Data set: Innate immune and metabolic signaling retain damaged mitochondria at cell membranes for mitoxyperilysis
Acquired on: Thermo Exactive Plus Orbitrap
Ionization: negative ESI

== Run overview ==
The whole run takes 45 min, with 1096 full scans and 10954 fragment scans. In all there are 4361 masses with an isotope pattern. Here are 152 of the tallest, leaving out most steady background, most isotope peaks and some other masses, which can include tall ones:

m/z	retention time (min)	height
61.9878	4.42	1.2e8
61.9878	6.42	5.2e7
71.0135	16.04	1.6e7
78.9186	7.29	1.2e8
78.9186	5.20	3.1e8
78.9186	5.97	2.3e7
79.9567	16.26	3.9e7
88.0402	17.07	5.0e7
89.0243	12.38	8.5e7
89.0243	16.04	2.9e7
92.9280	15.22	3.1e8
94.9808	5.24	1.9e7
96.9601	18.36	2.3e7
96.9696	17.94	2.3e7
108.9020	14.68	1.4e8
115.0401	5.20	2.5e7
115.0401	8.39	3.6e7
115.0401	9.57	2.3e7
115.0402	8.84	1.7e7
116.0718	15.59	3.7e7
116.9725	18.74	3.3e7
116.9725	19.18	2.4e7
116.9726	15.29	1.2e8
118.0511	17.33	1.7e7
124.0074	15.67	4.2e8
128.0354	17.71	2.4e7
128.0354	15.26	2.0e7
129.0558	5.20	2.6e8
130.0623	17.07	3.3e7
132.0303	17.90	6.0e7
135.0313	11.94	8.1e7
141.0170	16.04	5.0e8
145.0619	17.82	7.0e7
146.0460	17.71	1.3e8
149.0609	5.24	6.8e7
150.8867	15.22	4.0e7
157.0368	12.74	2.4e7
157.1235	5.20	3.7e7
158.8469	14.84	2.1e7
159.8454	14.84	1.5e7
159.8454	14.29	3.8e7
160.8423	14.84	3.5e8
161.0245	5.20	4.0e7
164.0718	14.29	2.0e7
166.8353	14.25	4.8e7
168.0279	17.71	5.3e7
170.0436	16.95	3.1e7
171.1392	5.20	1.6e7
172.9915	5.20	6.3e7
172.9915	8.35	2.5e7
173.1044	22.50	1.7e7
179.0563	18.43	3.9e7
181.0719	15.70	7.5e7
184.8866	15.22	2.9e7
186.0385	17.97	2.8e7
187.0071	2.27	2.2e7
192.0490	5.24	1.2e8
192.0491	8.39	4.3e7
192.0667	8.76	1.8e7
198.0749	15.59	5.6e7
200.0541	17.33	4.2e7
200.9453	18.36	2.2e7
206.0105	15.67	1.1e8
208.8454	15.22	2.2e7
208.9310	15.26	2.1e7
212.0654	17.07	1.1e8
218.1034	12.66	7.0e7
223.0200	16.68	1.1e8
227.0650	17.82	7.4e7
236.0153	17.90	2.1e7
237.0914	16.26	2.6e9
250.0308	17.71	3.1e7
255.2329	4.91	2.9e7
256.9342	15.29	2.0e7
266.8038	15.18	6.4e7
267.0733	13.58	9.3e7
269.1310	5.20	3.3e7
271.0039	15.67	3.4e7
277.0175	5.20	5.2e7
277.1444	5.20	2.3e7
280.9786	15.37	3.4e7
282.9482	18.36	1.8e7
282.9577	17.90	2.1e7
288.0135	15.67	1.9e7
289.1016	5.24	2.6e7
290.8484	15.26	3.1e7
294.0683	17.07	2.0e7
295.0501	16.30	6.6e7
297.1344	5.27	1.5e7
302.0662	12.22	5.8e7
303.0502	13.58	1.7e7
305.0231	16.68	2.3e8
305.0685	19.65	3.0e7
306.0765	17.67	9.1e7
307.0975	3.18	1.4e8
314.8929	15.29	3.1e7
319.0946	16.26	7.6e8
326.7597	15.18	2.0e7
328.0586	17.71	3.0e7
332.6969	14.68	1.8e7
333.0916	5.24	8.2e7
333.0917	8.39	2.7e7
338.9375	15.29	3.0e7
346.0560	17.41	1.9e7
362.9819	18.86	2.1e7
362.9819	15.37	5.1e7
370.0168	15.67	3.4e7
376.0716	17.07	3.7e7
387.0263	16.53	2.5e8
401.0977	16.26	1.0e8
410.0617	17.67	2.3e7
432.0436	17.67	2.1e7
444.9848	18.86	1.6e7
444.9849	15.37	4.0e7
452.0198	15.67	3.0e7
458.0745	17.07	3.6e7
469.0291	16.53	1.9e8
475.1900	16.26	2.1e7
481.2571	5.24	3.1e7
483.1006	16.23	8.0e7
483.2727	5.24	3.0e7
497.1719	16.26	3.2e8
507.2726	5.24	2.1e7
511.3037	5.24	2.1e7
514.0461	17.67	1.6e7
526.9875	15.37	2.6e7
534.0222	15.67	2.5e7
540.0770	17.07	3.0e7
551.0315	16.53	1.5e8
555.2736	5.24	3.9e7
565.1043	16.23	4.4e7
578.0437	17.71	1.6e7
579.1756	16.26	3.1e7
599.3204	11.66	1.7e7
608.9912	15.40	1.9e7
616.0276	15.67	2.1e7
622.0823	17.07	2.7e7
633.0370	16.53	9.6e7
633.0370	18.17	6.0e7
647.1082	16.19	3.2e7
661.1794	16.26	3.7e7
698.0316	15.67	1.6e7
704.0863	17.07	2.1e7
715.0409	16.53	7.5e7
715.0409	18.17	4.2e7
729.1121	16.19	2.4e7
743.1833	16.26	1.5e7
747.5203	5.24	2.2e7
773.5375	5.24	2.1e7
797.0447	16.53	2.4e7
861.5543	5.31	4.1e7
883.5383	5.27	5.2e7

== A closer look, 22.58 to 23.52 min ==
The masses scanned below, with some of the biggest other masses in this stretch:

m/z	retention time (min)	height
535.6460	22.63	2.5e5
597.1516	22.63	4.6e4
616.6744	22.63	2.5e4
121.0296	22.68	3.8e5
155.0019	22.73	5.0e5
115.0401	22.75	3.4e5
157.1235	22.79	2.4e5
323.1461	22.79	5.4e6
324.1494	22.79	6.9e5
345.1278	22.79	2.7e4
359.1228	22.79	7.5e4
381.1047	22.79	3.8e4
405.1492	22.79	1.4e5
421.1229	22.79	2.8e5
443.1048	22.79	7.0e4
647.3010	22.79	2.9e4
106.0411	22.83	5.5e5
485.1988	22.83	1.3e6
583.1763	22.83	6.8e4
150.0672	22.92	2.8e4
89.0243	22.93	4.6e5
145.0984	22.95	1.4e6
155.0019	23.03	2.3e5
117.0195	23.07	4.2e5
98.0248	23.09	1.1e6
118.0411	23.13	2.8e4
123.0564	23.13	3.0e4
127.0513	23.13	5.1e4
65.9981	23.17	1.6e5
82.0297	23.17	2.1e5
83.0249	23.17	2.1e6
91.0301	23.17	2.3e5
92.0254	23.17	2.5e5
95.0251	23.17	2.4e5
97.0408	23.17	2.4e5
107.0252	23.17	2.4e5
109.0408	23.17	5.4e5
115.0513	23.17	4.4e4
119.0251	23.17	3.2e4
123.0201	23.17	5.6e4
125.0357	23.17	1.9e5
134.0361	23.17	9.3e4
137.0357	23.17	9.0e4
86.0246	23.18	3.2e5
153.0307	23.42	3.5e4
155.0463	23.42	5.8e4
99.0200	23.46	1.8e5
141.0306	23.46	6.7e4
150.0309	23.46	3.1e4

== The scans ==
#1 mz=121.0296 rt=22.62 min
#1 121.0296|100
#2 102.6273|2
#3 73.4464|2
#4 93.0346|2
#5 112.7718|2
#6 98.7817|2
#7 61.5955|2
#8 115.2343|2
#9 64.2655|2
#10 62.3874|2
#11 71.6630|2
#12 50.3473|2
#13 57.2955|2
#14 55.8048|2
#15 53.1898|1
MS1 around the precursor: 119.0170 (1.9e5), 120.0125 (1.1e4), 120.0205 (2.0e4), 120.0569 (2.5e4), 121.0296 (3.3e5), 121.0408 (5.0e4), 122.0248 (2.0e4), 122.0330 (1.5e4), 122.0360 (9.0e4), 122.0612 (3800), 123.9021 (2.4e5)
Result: Ion formula C7H5O2-; adduct and structure open. A better scan would help confirm this.

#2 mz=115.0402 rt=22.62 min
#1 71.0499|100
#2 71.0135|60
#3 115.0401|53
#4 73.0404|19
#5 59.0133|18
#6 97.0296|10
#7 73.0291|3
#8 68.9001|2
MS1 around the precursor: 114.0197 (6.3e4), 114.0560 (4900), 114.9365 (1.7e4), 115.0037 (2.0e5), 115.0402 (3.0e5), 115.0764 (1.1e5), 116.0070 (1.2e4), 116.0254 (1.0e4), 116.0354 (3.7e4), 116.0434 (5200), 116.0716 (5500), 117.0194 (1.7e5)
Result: Ion formula C5H7O3-; adduct and structure open. Estimated probability 1.00.
Peak assignments:
- m/z 115.0401 C5H7O3- precursor
- m/z 97.0296 C5H5O2- loss of H2O
- m/z 71.0499 C4H7O- loss of CO2
- m/z 71.0135 C3H3O2- loss of C2H4O
- m/z 59.0133 C2H3O2- loss of C3H4O

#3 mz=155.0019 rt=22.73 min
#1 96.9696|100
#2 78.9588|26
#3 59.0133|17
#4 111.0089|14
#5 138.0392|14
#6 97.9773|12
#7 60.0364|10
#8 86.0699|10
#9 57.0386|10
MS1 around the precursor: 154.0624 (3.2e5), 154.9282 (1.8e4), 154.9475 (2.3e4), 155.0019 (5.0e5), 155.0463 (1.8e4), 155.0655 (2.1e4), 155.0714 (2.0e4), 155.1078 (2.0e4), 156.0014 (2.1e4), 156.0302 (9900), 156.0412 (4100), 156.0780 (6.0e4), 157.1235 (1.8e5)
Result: Reads as inorganic or metal-containing ion. Estimated probability 0.80.

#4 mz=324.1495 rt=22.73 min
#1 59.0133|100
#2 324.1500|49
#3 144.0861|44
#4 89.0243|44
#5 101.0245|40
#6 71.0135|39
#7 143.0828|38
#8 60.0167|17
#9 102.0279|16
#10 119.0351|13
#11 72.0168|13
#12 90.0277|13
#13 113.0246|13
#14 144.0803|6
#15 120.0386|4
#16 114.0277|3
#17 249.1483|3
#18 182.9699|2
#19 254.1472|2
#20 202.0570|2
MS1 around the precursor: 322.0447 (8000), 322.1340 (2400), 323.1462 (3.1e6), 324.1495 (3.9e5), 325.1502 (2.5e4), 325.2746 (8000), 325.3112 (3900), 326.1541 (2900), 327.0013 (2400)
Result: Tentatively 5-(beta-galactosyloxy)-lysine, NCC(CCC(N)C(=O)O)OC1OC(CO)C(O)C(O)C1O or a related isomer (C12H24N2O8, [M-H]-). What was isolated is the M+1 isotope of that ion. Estimated probability 0.53.

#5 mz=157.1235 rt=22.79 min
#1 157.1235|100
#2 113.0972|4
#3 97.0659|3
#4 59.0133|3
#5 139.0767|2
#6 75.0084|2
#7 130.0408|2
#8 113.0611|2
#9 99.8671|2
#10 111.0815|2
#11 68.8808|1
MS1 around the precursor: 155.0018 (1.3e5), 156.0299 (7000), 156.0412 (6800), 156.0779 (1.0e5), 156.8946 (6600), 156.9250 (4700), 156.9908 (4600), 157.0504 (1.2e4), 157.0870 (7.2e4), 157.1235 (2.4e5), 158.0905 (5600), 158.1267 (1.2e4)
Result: C9H17O2-; most likely C9H18O2 as [M-H]-. No structure assigned. Estimated probability 0.95.
Peak assignments:
- m/z 157.1235 C9H17O2- precursor
- m/z 113.0972 C7H13O- loss of C2H4O
- m/z 113.0611 C6H9O2- loss of C3H8
- m/z 111.0815 C7H11O- loss of C2H6O
- m/z 97.0659 C6H9O- loss of C3H8O
- m/z 59.0133 C2H3O2- loss of C7H14
Chance of each structure for C9H18O2 [M-H]-:
- Perlargonic acid, CCCCCCCCC(=O)O, p=6%
- 3,4,5-trimethylhexanoic acid, CC(C)C(C)C(C)CC(=O)O, p=5%
- 2-ethylheptanoic acid, CCCCCC(CC)C(=O)O, p=5%
- 4-methyl-3-propan-2-ylpentanoic acid, CC(C)C(CC(=O)O)C(C)C, p=4%
- 3,5,5-trimethyl-hexanoic acid, CC(CC(=O)O)CC(C)(C)C, p=4%
- other, p=76%

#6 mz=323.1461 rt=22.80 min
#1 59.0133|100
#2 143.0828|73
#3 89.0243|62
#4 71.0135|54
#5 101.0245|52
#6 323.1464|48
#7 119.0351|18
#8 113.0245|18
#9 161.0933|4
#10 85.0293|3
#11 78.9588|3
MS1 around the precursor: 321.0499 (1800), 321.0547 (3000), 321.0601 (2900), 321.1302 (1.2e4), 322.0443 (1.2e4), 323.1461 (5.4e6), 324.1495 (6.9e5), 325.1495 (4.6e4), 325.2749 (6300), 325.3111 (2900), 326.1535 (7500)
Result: Ion formula C12H23N2O8-; adduct and structure open. Estimated probability 0.99.
Peak assignments:
- m/z 323.1464 C12H23N2O8- precursor
- m/z 143.0828 C6H11N2O2-
- m/z 119.0351 C4H7O4-
- m/z 113.0245 C5H5O3-
- m/z 101.0245 C4H5O3-
- m/z 89.0243 C3H5O3-
- m/z 71.0135 C3H3O2-
- m/z 59.0133 C2H3O2-

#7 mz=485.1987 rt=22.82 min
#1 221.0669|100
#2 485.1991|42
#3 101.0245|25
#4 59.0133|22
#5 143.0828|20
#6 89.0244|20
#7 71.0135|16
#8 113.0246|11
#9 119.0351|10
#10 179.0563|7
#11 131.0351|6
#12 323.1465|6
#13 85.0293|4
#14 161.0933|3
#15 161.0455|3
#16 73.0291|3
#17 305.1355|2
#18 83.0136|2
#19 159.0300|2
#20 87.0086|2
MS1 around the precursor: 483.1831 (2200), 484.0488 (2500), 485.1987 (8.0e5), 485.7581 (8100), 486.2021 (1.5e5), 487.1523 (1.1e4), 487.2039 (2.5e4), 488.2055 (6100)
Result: Tentatively Glucosylgalactosyl hydroxylysine, NCC(CCC(N)C(=O)O)OC1OC(CO)C(O)C(O)C1OC1OC(CO)C(O)C(O)C1O or a related isomer (C18H34N2O13, [M-H]-). Estimated probability 0.54.
Peak assignments:
- m/z 485.1991 C18H33N2O13- precursor
- m/z 323.1465 C12H23N2O8-
- m/z 221.0669 C8H13O7-
- m/z 179.0563 C6H11O6-
- m/z 143.0828 C6H11N2O2-
- m/z 131.0351 C5H7O4-
- m/z 119.0351 C4H7O4-
- m/z 113.0246 C5H5O3-
- m/z 101.0245 C4H5O3-
- m/z 89.0244 C3H5O3-
- m/z 85.0293 C4H5O2-
- m/z 71.0135 C3H3O2-
- m/z 59.0133 C2H3O2-
Chance of each structure for C18H34N2O13 [M-H]-:
- Glucosylgalactosyl hydroxylysine, NCC(CCC(N)C(=O)O)OC1OC(CO)C(O)C(O)C1OC1OC(CO)C(O)C(O)C1O, p=35%
- 3''-deamino-3''-hydroxykanamycin X, NC1CC(N)C(OC2OC(CO)C(O)C(O)C2O)C(O)C1OC1OC(CO)C(O)C(O)C1O, p=7%
- other, p=58%

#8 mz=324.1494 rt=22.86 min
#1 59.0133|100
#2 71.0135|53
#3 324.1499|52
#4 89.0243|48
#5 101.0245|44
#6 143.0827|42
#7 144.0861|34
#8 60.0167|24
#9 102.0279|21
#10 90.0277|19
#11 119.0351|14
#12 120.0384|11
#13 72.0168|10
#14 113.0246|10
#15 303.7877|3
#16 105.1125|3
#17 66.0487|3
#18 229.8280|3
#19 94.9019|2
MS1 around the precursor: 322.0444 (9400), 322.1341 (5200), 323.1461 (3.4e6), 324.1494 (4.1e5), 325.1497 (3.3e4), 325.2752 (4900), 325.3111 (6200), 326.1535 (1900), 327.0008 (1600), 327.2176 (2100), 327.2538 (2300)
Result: Tentatively 5-(beta-galactosyloxy)-lysine, NCC(CCC(N)C(=O)O)OC1OC(CO)C(O)C(O)C1O or a related isomer (C12H24N2O8, [M-H]-). What was isolated is the M+1 isotope of that ion. Estimated probability 0.53.

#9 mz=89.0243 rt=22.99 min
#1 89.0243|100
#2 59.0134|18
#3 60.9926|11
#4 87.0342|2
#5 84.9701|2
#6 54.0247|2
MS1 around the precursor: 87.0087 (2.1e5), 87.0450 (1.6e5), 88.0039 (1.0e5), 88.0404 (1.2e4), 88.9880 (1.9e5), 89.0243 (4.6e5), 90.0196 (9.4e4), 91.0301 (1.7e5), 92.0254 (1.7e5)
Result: C3H5O3-; most likely C3H6O3 as [M-H]-. No structure assigned. Estimated probability 0.87.
Peak assignments:
- m/z 89.0243 C3H5O3- precursor
- m/z 60.9926 CHO3- loss of C2H4
- m/z 59.0134 C2H3O2- loss of CH2O
Chance of each structure for C3H6O3 [M-H]-:
- oxetane-2,2-diol, OC1(O)CCO1, p=8%
- Glyceraldehyde, O=CC(O)CO, p=4%
- 3-(hydroxymethyl)oxiran-2-ol, OCC1OC1O, p=4%
- 2-methyloxirane-2,3-diol, CC1(O)OC1O, p=4%
- Methoxyacetic acid, COCC(=O)O, p=3%
- other, p=77%

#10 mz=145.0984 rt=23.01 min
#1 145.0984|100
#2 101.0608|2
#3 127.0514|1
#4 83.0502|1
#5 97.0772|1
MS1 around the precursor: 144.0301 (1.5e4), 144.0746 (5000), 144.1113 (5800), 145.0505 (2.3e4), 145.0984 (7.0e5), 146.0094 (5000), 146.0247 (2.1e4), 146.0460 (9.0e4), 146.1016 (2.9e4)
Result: Ion formula C6H13N2O2-; adduct and structure open. Estimated probability 0.99.
Peak assignments:
- m/z 145.0984 C6H13N2O2- precursor
- m/z 101.0608 C5H9O2- loss of CH4N2
- m/z 97.0772 C5H9N2- loss of CH4O2
- m/z 83.0502 C5H7O- loss of CH6N2O

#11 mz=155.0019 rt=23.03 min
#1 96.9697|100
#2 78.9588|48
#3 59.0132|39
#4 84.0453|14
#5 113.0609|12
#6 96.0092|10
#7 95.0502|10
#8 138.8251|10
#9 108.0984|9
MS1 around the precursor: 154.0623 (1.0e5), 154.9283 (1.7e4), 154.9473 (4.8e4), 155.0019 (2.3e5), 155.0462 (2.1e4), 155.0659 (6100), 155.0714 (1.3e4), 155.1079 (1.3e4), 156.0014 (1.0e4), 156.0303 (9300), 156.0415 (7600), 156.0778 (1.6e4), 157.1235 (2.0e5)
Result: Reads as inorganic or metal-containing ion. A better scan would help confirm this. Estimated probability 0.78.

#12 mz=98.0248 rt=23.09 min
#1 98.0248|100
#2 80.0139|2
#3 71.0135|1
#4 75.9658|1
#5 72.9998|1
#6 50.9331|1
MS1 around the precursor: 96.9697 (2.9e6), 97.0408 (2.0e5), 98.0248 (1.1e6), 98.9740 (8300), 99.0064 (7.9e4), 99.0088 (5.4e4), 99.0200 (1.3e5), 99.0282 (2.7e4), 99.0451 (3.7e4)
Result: Ion formula C4H4NO2-; adduct and structure open. Estimated probability 0.98.
Peak assignments:
- m/z 98.0248 C4H4NO2- precursor
- m/z 80.0139 C4H2NO- loss of H2O
- m/z 71.0135 C3H3O2- loss of HCN

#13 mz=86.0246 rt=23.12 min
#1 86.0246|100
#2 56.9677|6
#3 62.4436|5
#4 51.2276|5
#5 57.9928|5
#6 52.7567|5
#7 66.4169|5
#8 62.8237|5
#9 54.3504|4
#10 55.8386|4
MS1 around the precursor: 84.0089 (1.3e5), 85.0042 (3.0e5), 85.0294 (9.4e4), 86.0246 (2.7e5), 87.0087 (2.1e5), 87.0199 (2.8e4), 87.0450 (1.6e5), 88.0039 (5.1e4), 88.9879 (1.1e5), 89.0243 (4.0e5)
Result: Best ion formula, uncertain: C3H4NO2-. A better scan would help confirm this.

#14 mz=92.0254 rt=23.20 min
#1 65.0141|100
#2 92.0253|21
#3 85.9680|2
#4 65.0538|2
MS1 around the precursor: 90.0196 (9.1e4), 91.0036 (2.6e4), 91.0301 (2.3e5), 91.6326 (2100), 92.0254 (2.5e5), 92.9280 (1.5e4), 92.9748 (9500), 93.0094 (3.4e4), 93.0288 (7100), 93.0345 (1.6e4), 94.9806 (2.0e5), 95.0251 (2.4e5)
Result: C4H2N3-; most likely C4H3N3 as [M-H]-. No structure assigned. Estimated probability 0.90.
Peak assignments:
- m/z 92.0253 C4H2N3- precursor
- m/z 65.0141 C3HN2- loss of HCN
Chance of each structure for C4H3N3 [M-H]-:
- 2-(aminomethylidene)propanedinitrile, N#CC(C#N)=CN, p=12%
- 1H-pyrazole-3-carbonitrile, N#Cc1cc[nH]n1, p=4%
- other, p=84%

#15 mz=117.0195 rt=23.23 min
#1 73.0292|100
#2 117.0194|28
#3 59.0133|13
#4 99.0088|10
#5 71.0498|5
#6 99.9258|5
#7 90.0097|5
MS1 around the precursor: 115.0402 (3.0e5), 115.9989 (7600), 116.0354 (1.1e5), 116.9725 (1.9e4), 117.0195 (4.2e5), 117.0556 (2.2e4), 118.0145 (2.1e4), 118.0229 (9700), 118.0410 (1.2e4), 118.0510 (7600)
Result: Ion formula C4H5O4-; adduct and structure open. Estimated probability 1.00.
Peak assignments:
- m/z 117.0194 C4H5O4- precursor
- m/z 99.0088 C4H3O3- loss of H2O
- m/z 73.0292 C3H5O2- loss of CO2
- m/z 59.0133 C2H3O2- loss of C2H2O2

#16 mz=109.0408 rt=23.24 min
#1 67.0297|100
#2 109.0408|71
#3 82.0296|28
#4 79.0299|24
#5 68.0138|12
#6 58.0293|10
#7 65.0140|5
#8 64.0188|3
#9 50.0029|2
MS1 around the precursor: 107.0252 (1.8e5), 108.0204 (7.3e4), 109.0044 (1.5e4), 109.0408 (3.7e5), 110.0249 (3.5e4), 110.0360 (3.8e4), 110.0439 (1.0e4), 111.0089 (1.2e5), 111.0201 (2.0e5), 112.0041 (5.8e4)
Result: C5H5N2O-; most likely C5H6N2O as [M-H]-. No structure assigned. Estimated probability 0.99.
Peak assignments:
- m/z 109.0408 C5H5N2O- precursor
- m/z 82.0296 C4H4NO- loss of HCN
- m/z 79.0299 C4H3N2- loss of CH2O
- m/z 68.0138 C3H2NO- loss of C2H3N
- m/z 67.0297 C3H3N2- loss of C2H2O
- m/z 65.0140 C3HN2- loss of C2H4O
Chance of each structure for C5H6N2O [M-H]-:
- N-[(Z)-2-cyanoethenyl]acetamide, CC(=O)NC=CC#N, p=48%
- N-(1-cyanoethenyl)acetamide, C=C(C#N)NC(C)=O, p=8%
- 1-acetylaziridine-2-carbonitrile, CC(=O)N1CC1C#N, p=4%
- 2-(2,5-dihydro-1,2-oxazol-3-yl)acetonitrile, N#CCC1=CCON1, p=3%
- other, p=37%

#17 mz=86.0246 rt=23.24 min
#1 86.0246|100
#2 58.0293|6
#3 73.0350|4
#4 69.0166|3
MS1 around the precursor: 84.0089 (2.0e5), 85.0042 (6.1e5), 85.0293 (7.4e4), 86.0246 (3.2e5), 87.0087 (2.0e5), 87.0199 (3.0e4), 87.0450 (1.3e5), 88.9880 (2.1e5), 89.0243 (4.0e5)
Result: Best ion formula, uncertain: C3H4NO2-.

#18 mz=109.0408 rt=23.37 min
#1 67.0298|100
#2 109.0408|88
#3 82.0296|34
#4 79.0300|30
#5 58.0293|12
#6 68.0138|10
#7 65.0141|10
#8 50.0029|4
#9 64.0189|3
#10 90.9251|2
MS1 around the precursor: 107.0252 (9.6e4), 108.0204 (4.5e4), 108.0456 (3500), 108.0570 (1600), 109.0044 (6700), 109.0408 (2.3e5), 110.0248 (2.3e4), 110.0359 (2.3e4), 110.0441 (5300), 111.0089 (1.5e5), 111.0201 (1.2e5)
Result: C5H5N2O-; most likely C5H6N2O as [M-H]-. No structure assigned. Estimated probability 0.99.
Peak assignments:
- m/z 109.0408 C5H5N2O- precursor
- m/z 82.0296 C4H4NO- loss of HCN
- m/z 79.0300 C4H3N2- loss of CH2O
- m/z 68.0138 C3H2NO- loss of C2H3N
- m/z 67.0298 C3H3N2- loss of C2H2O
- m/z 65.0141 C3HN2- loss of C2H4O
Chance of each structure for C5H6N2O [M-H]-:
- N-[(Z)-2-cyanoethenyl]acetamide, CC(=O)NC=CC#N, p=48%
- N-(1-cyanoethenyl)acetamide, C=C(C#N)NC(C)=O, p=8%
- 1-acetylaziridine-2-carbonitrile, CC(=O)N1CC1C#N, p=4%
- 2-(2,5-dihydro-1,2-oxazol-3-yl)acetonitrile, N#CCC1=CCON1, p=3%
- other, p=37%

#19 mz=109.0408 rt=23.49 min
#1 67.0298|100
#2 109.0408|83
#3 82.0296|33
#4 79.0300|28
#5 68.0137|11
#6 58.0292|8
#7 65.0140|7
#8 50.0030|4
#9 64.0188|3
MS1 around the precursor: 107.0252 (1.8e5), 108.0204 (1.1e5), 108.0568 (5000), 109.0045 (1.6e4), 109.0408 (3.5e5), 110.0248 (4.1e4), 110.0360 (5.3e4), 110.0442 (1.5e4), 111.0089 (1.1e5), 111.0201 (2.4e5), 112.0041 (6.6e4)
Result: Ion formula C5H5N2O-; adduct and structure open. Estimated probability 1.00.
Peak assignments:
- m/z 109.0408 C5H5N2O- precursor
- m/z 82.0296 C4H4NO- loss of HCN
- m/z 79.0300 C4H3N2- loss of CH2O
- m/z 68.0137 C3H2NO- loss of C2H3N
- m/z 67.0298 C3H3N2- loss of C2H2O
- m/z 65.0140 C3HN2- loss of C2H4O

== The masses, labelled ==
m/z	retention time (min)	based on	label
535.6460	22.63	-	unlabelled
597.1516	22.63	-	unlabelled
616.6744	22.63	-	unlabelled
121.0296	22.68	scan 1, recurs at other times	probably C7H5O2- (perhaps background, or a peak's tail)
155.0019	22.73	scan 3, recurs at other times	probably an inorganic or metal-containing ion (perhaps background, or a peak's tail)
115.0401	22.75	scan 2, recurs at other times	C5H7O3- (perhaps background, or a peak's tail)
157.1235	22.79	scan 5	probably C9H18O2 [M-H]-
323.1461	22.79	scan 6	C12H23N2O8-, which with 359.1228, 345.1278, 405.1492 and 647.3010 fits [M-H]- of C12H24N2O8
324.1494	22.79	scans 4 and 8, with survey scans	probably an isotope peak of 323.1461
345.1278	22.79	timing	probably [M+Na-2H]- of the molecule that gives 323.1461 (C12H24N2O8)
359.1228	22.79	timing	probably [M+Cl]- of the molecule that gives 323.1461 (C12H24N2O8)
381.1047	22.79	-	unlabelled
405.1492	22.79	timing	probably [M-H+CH3COONa]- of the molecule that gives 323.1461 (C12H24N2O8)
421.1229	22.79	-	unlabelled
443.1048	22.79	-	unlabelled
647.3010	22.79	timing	probably [2M-H]- of the molecule that gives 323.1461 (C12H24N2O8)
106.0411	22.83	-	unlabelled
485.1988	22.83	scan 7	tentatively Glucosylgalactosyl hydroxylysine or an isomer, C18H34N2O13 [M-H]-
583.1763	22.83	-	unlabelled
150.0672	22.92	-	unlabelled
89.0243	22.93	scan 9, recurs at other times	probably C3H6O3 [M-H]- (perhaps background, or a peak's tail)
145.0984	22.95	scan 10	C6H13N2O2-
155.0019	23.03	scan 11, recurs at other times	probably an inorganic or metal-containing ion (perhaps background, or a peak's tail)
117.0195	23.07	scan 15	C4H5O4-
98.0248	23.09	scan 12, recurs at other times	C4H4NO2- (perhaps background, or a peak's tail)
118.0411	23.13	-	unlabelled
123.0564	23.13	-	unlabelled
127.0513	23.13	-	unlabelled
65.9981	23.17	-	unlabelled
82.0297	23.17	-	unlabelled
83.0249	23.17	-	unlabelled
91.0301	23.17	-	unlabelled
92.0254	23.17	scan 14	probably C4H3N3 [M-H]-
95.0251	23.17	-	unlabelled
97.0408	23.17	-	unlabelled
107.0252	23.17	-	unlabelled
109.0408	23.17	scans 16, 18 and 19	probably C5H6N2O [M-H]-
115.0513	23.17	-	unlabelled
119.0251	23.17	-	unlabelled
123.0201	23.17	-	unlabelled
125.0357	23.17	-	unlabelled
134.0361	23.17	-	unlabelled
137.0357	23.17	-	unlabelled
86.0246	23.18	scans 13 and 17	tentatively C3H4NO2-
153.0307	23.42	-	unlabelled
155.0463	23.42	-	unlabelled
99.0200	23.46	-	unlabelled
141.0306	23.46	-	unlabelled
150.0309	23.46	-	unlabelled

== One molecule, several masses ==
- At 22.79 min, 5 masses probably come from one molecule, C12H24N2O8: 323.1461 [M-H]-, 359.1228 [M+Cl]-, 345.1278 [M+Na-2H]-, 405.1492 [M-H+CH3COONa]- and 647.3010 [2M-H]-.